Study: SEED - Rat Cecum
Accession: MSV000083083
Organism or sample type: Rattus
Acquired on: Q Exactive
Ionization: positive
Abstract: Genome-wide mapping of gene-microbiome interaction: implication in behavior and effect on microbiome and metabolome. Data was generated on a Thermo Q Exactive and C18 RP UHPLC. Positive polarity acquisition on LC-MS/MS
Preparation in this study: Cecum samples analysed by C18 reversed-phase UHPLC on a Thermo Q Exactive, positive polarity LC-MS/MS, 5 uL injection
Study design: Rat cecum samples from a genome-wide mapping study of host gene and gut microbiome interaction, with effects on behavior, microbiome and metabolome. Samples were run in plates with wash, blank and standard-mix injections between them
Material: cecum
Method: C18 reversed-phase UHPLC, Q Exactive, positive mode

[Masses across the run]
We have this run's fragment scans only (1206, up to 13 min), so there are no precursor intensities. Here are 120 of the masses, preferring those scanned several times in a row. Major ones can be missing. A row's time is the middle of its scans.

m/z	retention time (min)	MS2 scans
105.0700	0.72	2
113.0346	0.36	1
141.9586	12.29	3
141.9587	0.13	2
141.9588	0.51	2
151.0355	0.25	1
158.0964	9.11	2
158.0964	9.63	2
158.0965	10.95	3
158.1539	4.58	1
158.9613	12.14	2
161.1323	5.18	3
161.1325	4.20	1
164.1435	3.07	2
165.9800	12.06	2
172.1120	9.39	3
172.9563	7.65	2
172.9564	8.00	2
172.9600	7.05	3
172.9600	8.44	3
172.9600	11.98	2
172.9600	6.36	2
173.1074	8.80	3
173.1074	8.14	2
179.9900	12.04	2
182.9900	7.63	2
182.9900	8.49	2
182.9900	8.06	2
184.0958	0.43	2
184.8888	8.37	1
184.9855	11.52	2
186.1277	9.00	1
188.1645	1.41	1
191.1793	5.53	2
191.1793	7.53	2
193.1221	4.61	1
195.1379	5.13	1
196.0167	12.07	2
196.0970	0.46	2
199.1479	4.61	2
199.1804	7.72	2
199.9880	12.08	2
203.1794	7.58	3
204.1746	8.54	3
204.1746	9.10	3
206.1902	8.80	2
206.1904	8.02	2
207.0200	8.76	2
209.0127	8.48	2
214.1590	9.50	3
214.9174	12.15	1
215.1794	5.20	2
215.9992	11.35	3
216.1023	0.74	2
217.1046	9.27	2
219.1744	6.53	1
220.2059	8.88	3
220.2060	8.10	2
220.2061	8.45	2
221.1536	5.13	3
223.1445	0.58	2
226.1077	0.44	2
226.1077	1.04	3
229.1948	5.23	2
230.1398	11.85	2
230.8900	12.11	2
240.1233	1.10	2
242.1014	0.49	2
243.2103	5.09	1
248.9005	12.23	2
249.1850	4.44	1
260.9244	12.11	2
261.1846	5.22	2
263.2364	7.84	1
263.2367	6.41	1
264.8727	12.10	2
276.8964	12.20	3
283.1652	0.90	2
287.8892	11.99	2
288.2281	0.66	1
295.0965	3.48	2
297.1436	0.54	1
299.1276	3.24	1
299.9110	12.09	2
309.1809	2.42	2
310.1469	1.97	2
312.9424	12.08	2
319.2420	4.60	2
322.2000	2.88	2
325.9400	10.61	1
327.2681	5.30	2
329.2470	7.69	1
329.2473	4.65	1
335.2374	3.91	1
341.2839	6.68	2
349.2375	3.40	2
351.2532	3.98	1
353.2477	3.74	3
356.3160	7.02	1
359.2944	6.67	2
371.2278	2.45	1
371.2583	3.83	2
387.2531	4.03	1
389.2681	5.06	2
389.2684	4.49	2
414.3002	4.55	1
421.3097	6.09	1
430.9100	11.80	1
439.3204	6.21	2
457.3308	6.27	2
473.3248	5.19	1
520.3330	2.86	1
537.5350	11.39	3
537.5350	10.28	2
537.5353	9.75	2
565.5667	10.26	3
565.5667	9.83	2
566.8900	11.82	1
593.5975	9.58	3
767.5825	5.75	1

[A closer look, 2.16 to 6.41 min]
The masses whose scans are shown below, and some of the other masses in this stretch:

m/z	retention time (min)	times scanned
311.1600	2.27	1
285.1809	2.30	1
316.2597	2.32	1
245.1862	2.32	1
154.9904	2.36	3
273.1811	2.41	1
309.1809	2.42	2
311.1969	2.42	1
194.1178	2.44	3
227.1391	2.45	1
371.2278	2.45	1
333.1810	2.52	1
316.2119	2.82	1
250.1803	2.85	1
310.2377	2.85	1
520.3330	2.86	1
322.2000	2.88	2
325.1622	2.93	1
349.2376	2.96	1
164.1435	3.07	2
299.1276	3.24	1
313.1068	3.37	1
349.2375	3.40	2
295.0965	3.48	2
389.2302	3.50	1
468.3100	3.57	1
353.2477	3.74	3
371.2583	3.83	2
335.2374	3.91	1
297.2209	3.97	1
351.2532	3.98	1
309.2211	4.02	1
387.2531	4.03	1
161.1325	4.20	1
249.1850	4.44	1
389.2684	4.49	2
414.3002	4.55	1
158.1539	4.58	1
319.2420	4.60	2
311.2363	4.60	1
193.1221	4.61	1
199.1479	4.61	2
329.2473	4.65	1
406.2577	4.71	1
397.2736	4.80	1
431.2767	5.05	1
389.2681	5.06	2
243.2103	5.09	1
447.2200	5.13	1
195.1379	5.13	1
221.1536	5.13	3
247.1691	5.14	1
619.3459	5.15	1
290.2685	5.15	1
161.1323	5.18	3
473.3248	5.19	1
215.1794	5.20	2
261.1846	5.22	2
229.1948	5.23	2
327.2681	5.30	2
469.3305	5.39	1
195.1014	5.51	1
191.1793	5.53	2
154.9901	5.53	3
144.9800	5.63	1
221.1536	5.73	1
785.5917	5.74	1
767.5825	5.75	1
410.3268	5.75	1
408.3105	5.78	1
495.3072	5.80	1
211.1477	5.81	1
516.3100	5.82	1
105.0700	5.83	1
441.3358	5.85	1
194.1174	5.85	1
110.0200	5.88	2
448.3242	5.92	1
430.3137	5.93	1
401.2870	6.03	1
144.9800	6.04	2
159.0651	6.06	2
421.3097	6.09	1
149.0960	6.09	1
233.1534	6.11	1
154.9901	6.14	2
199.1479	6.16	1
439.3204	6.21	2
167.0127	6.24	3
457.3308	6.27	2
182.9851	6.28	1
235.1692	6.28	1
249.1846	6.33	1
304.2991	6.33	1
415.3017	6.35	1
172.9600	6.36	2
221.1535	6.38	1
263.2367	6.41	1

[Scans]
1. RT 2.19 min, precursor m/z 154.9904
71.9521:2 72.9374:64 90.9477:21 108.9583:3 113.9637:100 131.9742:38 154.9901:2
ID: Reads as inorganic or metal-containing ion. (p = 0.80)

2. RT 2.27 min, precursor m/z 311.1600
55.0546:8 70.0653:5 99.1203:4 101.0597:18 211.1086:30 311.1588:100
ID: Tentative composition C15H23N2O5+. A better scan would help confirm this. (p = 0.70).
Assigned peaks: m/z 55.0546 C4H7+; m/z 70.0653 C4H8N+; m/z 101.0597 C5H9O2+; m/z 211.1086 C10H15N2O3+; m/z 311.1588 C15H23N2O5+ (precursor)

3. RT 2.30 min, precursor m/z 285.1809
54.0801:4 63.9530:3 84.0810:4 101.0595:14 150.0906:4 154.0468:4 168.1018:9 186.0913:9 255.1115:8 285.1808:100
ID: C14H25N2O4+; most likely C14H24N2O4 as [M+H]+. No structure assigned. A better scan would help confirm this. (p = 0.76).
Assigned peaks: m/z 84.0810 C5H10N+; m/z 101.0595 C5H9O2+; m/z 150.0906 C9H12NO+; m/z 168.1018 C9H14NO2+; m/z 186.0913 C12H12NO+; m/z 285.1808 C14H25N2O4+ (precursor)

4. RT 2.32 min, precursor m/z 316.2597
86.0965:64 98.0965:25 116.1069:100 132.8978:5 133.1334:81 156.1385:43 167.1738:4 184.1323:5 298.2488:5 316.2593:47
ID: Formula candidates: C16H34N3O3+ 0.89. If right, neutral C16H33N3O3, [M+H]+. Under C16H34N3O3+: fragment formulas: 298.2488 C16H32N3O2+, 184.1323 C10H18NO2+, 156.1385 C9H18NO+, 133.1334 C6H17N2O+, 116.1069 C6H14NO+, 98.0965 C6H12N+, 86.0965 C5H12N+.

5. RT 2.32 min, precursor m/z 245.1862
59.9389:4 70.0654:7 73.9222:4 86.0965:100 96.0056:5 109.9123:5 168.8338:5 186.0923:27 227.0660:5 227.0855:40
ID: C12H25N2O3+; most likely C12H24N2O3 as [M+H]+. No structure assigned. (p = 0.72). Likely class: Carboxylic acids and derivatives.
Assigned peaks: m/z 70.0654 C4H8N+; m/z 86.0965 C5H12N+
Ranked candidates for C12H24N2O3 [M+H]+: H-Leu-Ile-OH, CCC(C)C(NC(=O)C(N)CC(C)C)C(=O)O: 16%; Leucylleucine, CC(C)CC(N)C(=O)NC(CC(C)C)C(=O)O: 3%; not listed: 81%

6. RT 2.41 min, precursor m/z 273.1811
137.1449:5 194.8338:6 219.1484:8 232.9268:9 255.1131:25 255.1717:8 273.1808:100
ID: Tentative composition C13H25N2O4+. A better scan would help confirm this.

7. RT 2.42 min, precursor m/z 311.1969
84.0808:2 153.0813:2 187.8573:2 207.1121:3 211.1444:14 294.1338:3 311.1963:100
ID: Tentative composition C16H27N2O4+. A better scan would help confirm this. (p = 0.70).
Assigned peaks: m/z 84.0808 C5H10N+; m/z 207.1121 C11H15N2O2+; m/z 211.1444 C11H19N2O2+; m/z 311.1963 C16H27N2O4+ (precursor)

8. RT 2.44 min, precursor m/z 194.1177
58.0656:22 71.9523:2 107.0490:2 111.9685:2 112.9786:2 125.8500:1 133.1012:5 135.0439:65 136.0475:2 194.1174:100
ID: [M]+ of C11H16NO2; best candidate, uncertain: (4-carboxyphenyl)methyl-trimethylazanium, C[N+](C)(C)Cc1ccc(C(=O)O)cc1. (p = 0.57).
Assigned peaks: m/z 58.0656 C3H8N+; m/z 133.1012 C10H13+ loss of CH3NO2; m/z 135.0439 C8H7O2+ loss of C3H9N; m/z 194.1174 C11H16NO2+ (precursor)
Ranked candidates for C11H16NO2 [M]+: (4-carboxyphenyl)methyl-trimethylazanium, C[N+](C)(C)Cc1ccc(C(=O)O)cc1: 57%; (3-carboxyphenyl)methyl-trimethylazanium, C[N+](C)(C)Cc1cccc(C(=O)O)c1: 6%; not listed: 37%

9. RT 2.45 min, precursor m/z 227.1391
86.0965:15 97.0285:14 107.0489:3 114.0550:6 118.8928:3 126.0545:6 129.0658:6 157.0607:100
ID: [M+H]+ of C11H18N2O3; best candidate, uncertain: pentobarbital, CCCC(C)C1(CC)C(=O)NC(=O)NC1=O. (p = 0.61).
Assigned peaks: m/z 86.0965 C5H12N+; m/z 97.0285 C5H5O2+; m/z 114.0550 C5H8NO2+; m/z 126.0545 C6H8NO2+; m/z 129.0658 C5H9N2O2+ loss of C6H10O; m/z 157.0607 C6H9N2O3+ loss of C5H10
Ranked candidates for C11H18N2O3 [M+H]+: pentobarbital, CCCC(C)C1(CC)C(=O)NC(=O)NC1=O: 61%; Amobarbital, CCC1(CCC(C)C)C(=O)N=C(O)NC1=O: 14%; 5-ethyl-5-pentan-3-yl-1,3-diazinane-2,4,6-trione, CCC(CC)C1(CC)C(=O)NC(=O)NC1=O: 8%; not listed: 17%

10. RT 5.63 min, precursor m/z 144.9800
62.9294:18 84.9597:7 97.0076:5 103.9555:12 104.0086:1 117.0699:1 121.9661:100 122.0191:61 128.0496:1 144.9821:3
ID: Reads as inorganic or metal-containing ion. (p = 0.80)

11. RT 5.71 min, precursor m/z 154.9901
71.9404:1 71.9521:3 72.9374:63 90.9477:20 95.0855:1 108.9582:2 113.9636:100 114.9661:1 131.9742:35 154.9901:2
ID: Reads as inorganic or metal-containing ion. (p = 0.80)

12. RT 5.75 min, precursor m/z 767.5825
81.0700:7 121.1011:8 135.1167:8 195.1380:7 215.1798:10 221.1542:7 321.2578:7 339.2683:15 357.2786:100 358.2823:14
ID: [M+H]+ of C48H78O7; a weak lead is CC(CCC(=O)OC1CCC2(C)C(CCC3C2CC(O)C2(C)C(C(C)CCC(=O)O)CCC32)C1)C1CCC2C3CCC4CC(O)CCC4(C)C3CC(O)C12C or something close to it. (p = 0.51). Likely class: Steroids and steroid derivatives.
Assigned peaks: m/z 81.0700 C6H9+; m/z 121.1011 C9H13+; m/z 135.1167 C10H15+; m/z 195.1380 C12H19O2+; m/z 215.1798 C16H23+; m/z 221.1542 C14H21O2+; m/z 321.2578 C24H33+; m/z 339.2683 C24H35O+; m/z 357.2786 C24H37O2+

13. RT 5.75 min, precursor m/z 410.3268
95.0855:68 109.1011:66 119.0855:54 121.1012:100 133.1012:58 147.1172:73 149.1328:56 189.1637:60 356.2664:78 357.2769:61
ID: C24H44NO4+; most likely C24H40O4 as [M+NH4]+. No structure assigned. (p = 0.83).
Assigned peaks: m/z 95.0855 C7H11+; m/z 109.1011 C8H13+; m/z 119.0855 C9H11+; m/z 121.1012 C9H13+; m/z 133.1012 C10H13+; m/z 147.1172 C11H15+; m/z 149.1328 C11H17+; m/z 189.1637 C14H21+
Ranked candidates for C24H40O4 [M+NH4]+: Hyodeoxycholic acid, CC(CCC(=O)O)C1CCC2C3CC(O)C4CC(O)CCC4(C)C3CCC12C: 11%; C=C1CCCC2C1(C)CCC(C)C2(C)CCC1(C)CCC(C(C)C(=O)O)OO1: 7%; CC(CCC(=O)O)C1CCC2C3CCC4CC(O)CCC4(C)C3C(O)CC12C: 7%; CC(CCC(=O)O)C1CCC2C3CCC4(O)CC(O)CCC4(C)C3CCC12C: 5%; Avideoxycholic acid, CC(CCC(=O)O)C1C(O)CC2C3CCC4CC(O)CCC4(C)C3CCC21C: 4%; not listed: 66%

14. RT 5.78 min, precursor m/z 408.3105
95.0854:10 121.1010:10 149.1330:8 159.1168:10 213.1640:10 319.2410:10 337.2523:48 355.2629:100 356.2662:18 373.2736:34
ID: [M+NH4]+ of C24H38O4; a weak lead is 7alpha-hydroxy-3-oxo-5beta-cholan-24-oate, CC(CCC(=O)O)C1CCC2C3C(O)CC4CC(=O)CCC4(C)C3CCC12C or something close to it. (p = 0.67). Likely class: Steroids and steroid derivatives.
Assigned peaks: m/z 95.0854 C7H11+; m/z 121.1010 C9H13+; m/z 149.1330 C11H17+; m/z 159.1168 C12H15+; m/z 213.1640 C16H21+; m/z 319.2410 C24H31+; m/z 337.2523 C24H33O+; m/z 355.2629 C24H35O2+ loss of 2 H2O + NH3; m/z 373.2736 C24H37O3+ loss of H2O + NH3

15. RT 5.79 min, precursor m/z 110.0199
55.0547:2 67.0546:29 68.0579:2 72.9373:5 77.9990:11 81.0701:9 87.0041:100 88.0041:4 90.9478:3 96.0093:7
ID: No annotation.

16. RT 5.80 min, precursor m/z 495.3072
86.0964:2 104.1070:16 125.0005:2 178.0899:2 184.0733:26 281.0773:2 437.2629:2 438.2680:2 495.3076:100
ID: Small ions: 104.1070 C5H14NO+, 86.0964 C5H12N+.

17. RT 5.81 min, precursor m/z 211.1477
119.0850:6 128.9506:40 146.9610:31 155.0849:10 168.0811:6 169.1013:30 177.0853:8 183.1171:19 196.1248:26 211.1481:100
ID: Composition C16H19+; not identified further. A better scan would help confirm this. (p = 0.98).
Assigned peaks: m/z 119.0850 C9H11+ loss of C7H8; m/z 155.0849 C12H11+ loss of C4H8; m/z 169.1013 C13H13+ loss of C3H6; m/z 183.1171 C14H15+ loss of C2H4; m/z 196.1248 C15H16+•; m/z 211.1481 C16H19+ (precursor)

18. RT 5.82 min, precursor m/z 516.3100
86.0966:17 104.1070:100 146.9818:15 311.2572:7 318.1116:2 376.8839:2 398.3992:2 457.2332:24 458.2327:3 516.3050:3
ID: Small ions: 104.1070 C5H14NO+, 86.0966 C5H12N+.

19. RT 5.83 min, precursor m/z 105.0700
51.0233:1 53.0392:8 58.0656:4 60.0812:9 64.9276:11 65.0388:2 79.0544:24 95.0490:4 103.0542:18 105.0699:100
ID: Composition C8H9+; not identified further.

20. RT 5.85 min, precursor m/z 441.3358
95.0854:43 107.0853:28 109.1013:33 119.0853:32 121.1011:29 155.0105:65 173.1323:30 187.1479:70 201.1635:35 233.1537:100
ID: Composition C29H45O3+; not identified further. A better scan would help confirm this. (p = 0.92).
Assigned peaks: m/z 95.0854 C7H11+; m/z 107.0853 C8H11+; m/z 109.1013 C8H13+; m/z 119.0853 C9H11+; m/z 121.1011 C9H13+; m/z 173.1323 C13H17+; m/z 187.1479 C14H19+; m/z 201.1635 C15H21+; m/z 233.1537 C15H21O2+

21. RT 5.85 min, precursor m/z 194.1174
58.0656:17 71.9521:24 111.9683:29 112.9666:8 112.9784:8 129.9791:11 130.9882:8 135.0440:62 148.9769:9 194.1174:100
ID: C11H16NO2+; most likely C11H16NO2 as [M]+. No structure assigned.

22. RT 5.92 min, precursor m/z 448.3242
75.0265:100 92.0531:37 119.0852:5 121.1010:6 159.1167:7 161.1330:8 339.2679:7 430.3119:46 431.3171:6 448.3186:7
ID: Tentative composition C27H46NO2S+. (p = 0.58).
Assigned peaks: m/z 75.0265 C3H7S+; m/z 92.0531 C3H10NS+; m/z 119.0852 C9H11+; m/z 121.1010 C9H13+; m/z 159.1167 C12H15+; m/z 161.1330 C12H17+; m/z 339.2679 C24H35O+; m/z 430.3119 C27H44NOS+ loss of H2O
Ranked candidates for C27H47NO3S [M+H-H2O]+: CSCCNC(=O)CCC(C)C1CCC2C3C(O)CC4CC(O)CCC4(C)C3CCC12C: 41%; CSCCNC(=O)CCC(C)C1CCC2C3CCC4CC(O)CCC4(C)C3CC(O)C12C: 5%; not listed: 54%

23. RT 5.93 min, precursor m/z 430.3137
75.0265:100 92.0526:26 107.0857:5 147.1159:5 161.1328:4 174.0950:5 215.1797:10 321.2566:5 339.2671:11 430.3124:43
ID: C27H44NOS+; most likely C27H47NO3S as [M+H-2H2O]+. No structure assigned. (p = 0.79).
Assigned peaks: m/z 75.0265 C3H7S+; m/z 92.0526 C3H10NS+; m/z 107.0857 C8H11+; m/z 147.1159 C11H15+; m/z 161.1328 C12H17+; m/z 174.0950 C8H16NOS+; m/z 215.1797 C16H23+; m/z 321.2566 C24H33+; m/z 339.2671 C24H35O+ loss of C3H9NS; m/z 430.3124 C27H44NOS+ (precursor)
Ranked candidates for C27H47NO3S [M+H-2H2O]+: CSCCNC(=O)CCC(C)C1CCC2C3C(O)CC4CC(O)CCC4(C)C3CCC12C: 24%; CSCCNC(=O)CCC(C)C1CCC2C3CC(O)C4CC(O)CCC4(C)C3CCC12C (in silico): 11%; CSCCNC(=O)CCC(C)C1CCC2C3CCC4CC(O)CCC4(C)C3CC(O)C12C: 4%; not listed: 61%

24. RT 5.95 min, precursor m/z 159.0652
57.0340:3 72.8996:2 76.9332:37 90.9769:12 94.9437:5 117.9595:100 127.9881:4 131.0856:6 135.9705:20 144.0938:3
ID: Reads as inorganic or metal-containing ion. (p = 0.80)

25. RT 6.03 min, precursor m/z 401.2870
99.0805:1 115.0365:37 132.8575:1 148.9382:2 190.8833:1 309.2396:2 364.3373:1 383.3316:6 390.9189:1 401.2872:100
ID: Tentative composition C20H42NaO6+. The call may need more than this one scan. (p = 0.59).
Assigned peaks: m/z 115.0365 C3H8NaO3+; m/z 309.2396 C17H34NaO3+ loss of C3H8O3; m/z 401.2872 C20H42NaO6+ (precursor)

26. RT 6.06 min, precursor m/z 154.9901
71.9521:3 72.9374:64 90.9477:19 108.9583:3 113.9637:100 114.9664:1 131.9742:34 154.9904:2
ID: Reads as inorganic or metal-containing ion. (p = 0.80)

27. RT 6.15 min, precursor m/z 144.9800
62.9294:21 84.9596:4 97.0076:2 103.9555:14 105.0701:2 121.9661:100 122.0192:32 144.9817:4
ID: Reads as inorganic or metal-containing ion. (p = 0.80)

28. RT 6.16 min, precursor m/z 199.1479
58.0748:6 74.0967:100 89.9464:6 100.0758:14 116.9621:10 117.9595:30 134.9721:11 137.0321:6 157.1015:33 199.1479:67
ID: Composition C15H19+; not identified further. A better scan would help confirm this. Much of the strong signal is not assigned to this ion.

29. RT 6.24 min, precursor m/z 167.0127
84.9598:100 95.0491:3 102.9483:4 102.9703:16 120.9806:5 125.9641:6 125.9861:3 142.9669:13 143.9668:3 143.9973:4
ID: Reads as inorganic or metal-containing ion. (p = 0.80)

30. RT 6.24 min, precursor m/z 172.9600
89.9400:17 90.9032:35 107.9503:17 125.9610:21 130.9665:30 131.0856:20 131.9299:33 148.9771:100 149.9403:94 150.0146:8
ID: Reads as inorganic or metal-containing ion. (p = 0.80)

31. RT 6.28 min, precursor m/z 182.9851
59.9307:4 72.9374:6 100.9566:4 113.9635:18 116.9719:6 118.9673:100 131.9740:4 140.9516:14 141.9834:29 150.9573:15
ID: Reads as inorganic or metal-containing ion. (p = 0.80)

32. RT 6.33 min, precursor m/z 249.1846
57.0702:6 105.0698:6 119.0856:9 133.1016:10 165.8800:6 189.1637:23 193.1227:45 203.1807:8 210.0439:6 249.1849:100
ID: C16H25O2+; most likely C16H24O2 as [M+H]+. No structure assigned. (p = 0.82).
Assigned peaks: m/z 57.0702 C4H9+; m/z 105.0698 C8H9+; m/z 119.0856 C9H11+; m/z 133.1016 C10H13+; m/z 189.1637 C14H21+ loss of C2H4O2; m/z 193.1227 C12H17O2+ loss of C4H8; m/z 249.1849 C16H25O2+ (precursor)

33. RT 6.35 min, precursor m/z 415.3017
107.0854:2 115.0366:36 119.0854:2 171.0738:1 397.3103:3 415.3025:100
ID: Tentative composition C21H44NaO6+. A better scan would help confirm this. (p = 0.86).
Assigned peaks: m/z 107.0854 C8H11+; m/z 115.0366 C3H8NaO3+; m/z 119.0854 C9H11+; m/z 415.3025 C21H44NaO6+ (precursor)

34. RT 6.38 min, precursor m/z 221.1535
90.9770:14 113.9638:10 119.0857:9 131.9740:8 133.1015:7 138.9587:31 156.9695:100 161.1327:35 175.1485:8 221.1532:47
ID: Tentative composition C14H21O2+. Much of the strong signal is not assigned to this ion.

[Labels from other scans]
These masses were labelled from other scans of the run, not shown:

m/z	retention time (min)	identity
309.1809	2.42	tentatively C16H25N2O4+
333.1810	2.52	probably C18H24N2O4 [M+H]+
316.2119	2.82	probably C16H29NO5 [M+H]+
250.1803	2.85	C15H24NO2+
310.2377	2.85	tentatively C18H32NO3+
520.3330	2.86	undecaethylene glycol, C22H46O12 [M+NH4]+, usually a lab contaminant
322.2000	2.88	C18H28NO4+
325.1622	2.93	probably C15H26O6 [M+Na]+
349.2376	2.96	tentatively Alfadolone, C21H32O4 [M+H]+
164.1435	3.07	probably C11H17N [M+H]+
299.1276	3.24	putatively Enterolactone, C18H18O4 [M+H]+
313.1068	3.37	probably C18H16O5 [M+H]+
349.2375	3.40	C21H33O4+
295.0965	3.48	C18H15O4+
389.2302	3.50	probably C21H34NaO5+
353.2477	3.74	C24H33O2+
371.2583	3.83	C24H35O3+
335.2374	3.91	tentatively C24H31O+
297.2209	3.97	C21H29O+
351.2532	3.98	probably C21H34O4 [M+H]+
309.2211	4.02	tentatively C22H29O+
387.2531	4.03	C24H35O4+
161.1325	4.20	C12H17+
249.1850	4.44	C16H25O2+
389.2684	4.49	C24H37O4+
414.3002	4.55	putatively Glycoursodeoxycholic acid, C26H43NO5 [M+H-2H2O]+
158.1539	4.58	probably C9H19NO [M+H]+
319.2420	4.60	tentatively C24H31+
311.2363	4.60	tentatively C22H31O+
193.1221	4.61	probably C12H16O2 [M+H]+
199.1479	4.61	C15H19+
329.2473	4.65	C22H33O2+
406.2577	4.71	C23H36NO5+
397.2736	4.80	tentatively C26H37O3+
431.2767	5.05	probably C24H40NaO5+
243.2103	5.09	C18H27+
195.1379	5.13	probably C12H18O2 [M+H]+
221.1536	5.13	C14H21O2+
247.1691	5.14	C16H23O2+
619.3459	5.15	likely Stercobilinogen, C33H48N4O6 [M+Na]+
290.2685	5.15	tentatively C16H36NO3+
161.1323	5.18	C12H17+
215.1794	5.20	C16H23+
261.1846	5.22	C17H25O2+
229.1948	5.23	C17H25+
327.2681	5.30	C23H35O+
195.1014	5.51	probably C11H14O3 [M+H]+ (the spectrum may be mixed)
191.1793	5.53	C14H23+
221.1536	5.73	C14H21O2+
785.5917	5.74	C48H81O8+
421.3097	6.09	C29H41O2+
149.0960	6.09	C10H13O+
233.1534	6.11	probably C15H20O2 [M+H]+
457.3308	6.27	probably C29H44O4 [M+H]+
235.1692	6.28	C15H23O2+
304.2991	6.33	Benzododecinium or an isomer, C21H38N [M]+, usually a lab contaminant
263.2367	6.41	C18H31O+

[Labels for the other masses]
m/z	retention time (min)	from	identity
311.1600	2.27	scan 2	tentatively C15H23N2O5+
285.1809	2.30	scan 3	probably C14H24N2O4 [M+H]+
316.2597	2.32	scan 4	unlabelled
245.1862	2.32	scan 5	probably C12H24N2O3 [M+H]+
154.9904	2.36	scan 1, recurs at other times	probably an inorganic or metal-containing ion (perhaps background, or a peak's tail)
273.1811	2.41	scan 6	tentatively C13H25N2O4+
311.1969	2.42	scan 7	tentatively C16H27N2O4+
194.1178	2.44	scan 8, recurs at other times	tentatively (4-carboxyphenyl)methyl-trimethylazanium, C11H16NO2 [M]+, usually a lab contaminant (perhaps background, or a peak's tail)
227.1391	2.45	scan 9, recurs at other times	tentatively pentobarbital, C11H18N2O3 [M+H]+ (perhaps background, or a peak's tail)
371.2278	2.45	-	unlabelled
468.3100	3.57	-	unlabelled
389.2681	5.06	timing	probably [2M+H]+ of the molecule that gives 195.1379 (C12H18O2)
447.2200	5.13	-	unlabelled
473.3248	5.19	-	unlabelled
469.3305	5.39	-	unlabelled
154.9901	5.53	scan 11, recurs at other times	probably an inorganic or metal-containing ion (perhaps background, or a peak's tail)
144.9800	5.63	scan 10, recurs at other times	probably an inorganic or metal-containing ion (perhaps background, or a peak's tail)
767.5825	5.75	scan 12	tentatively CC(CCC(=O)OC1CCC2(C)C(CCC3C2CC(O)C2(C)C(C(C)CCC(=O)O)CCC32)C1)C1CCC2C3CCC4CC(O)CCC4(C)C3CC(O)C12C or an isomer, C48H78O7 [M+H]+
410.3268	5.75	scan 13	probably C24H40O4 [M+NH4]+
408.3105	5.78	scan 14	tentatively 7alpha-hydroxy-3-oxo-5beta-cholan-24-oate or an isomer, C24H38O4 [M+NH4]+
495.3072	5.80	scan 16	unlabelled
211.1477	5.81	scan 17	probably C16H19+
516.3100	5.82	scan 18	unlabelled
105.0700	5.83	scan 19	probably C8H9+
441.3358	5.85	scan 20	probably C29H45O3+
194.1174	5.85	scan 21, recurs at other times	probably C11H16NO2 [M]+ (perhaps background, or a peak's tail)
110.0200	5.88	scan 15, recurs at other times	unlabelled (perhaps background, or a peak's tail)
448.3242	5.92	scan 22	tentatively C27H46NO2S+
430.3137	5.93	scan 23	probably C27H47NO3S [M+H-2H2O]+
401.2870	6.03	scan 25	tentatively C20H42NaO6+
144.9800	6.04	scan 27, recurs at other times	probably an inorganic or metal-containing ion (perhaps background, or a peak's tail)
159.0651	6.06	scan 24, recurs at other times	probably an inorganic or metal-containing ion (perhaps background, or a peak's tail)
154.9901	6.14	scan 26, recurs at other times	probably an inorganic or metal-containing ion (perhaps background, or a peak's tail)
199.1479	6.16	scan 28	probably C15H19+ (the spectrum may be mixed)
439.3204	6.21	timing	probably [M+H-H2O]+ of the molecule that gives 457.3308 (C29H44O4)
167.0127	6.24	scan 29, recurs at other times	probably an inorganic or metal-containing ion (perhaps background, or a peak's tail)
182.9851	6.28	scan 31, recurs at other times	probably an inorganic or metal-containing ion (perhaps background, or a peak's tail)
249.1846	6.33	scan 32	probably C16H24O2 [M+H]+
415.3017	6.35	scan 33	tentatively C21H44NaO6+
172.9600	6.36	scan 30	probably an inorganic or metal-containing ion
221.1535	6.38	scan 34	tentatively C14H21O2+ (the spectrum may be mixed)

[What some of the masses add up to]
- At 5.13 min, 2 masses probably come from one molecule, C12H18O2: 195.1379 [M+H]+ and 389.2681 [2M+H]+.
- At 6.27 min, 2 masses probably come from one molecule, C29H44O4: 457.3308 [M+H]+ and 439.3204 [M+H-H2O]+.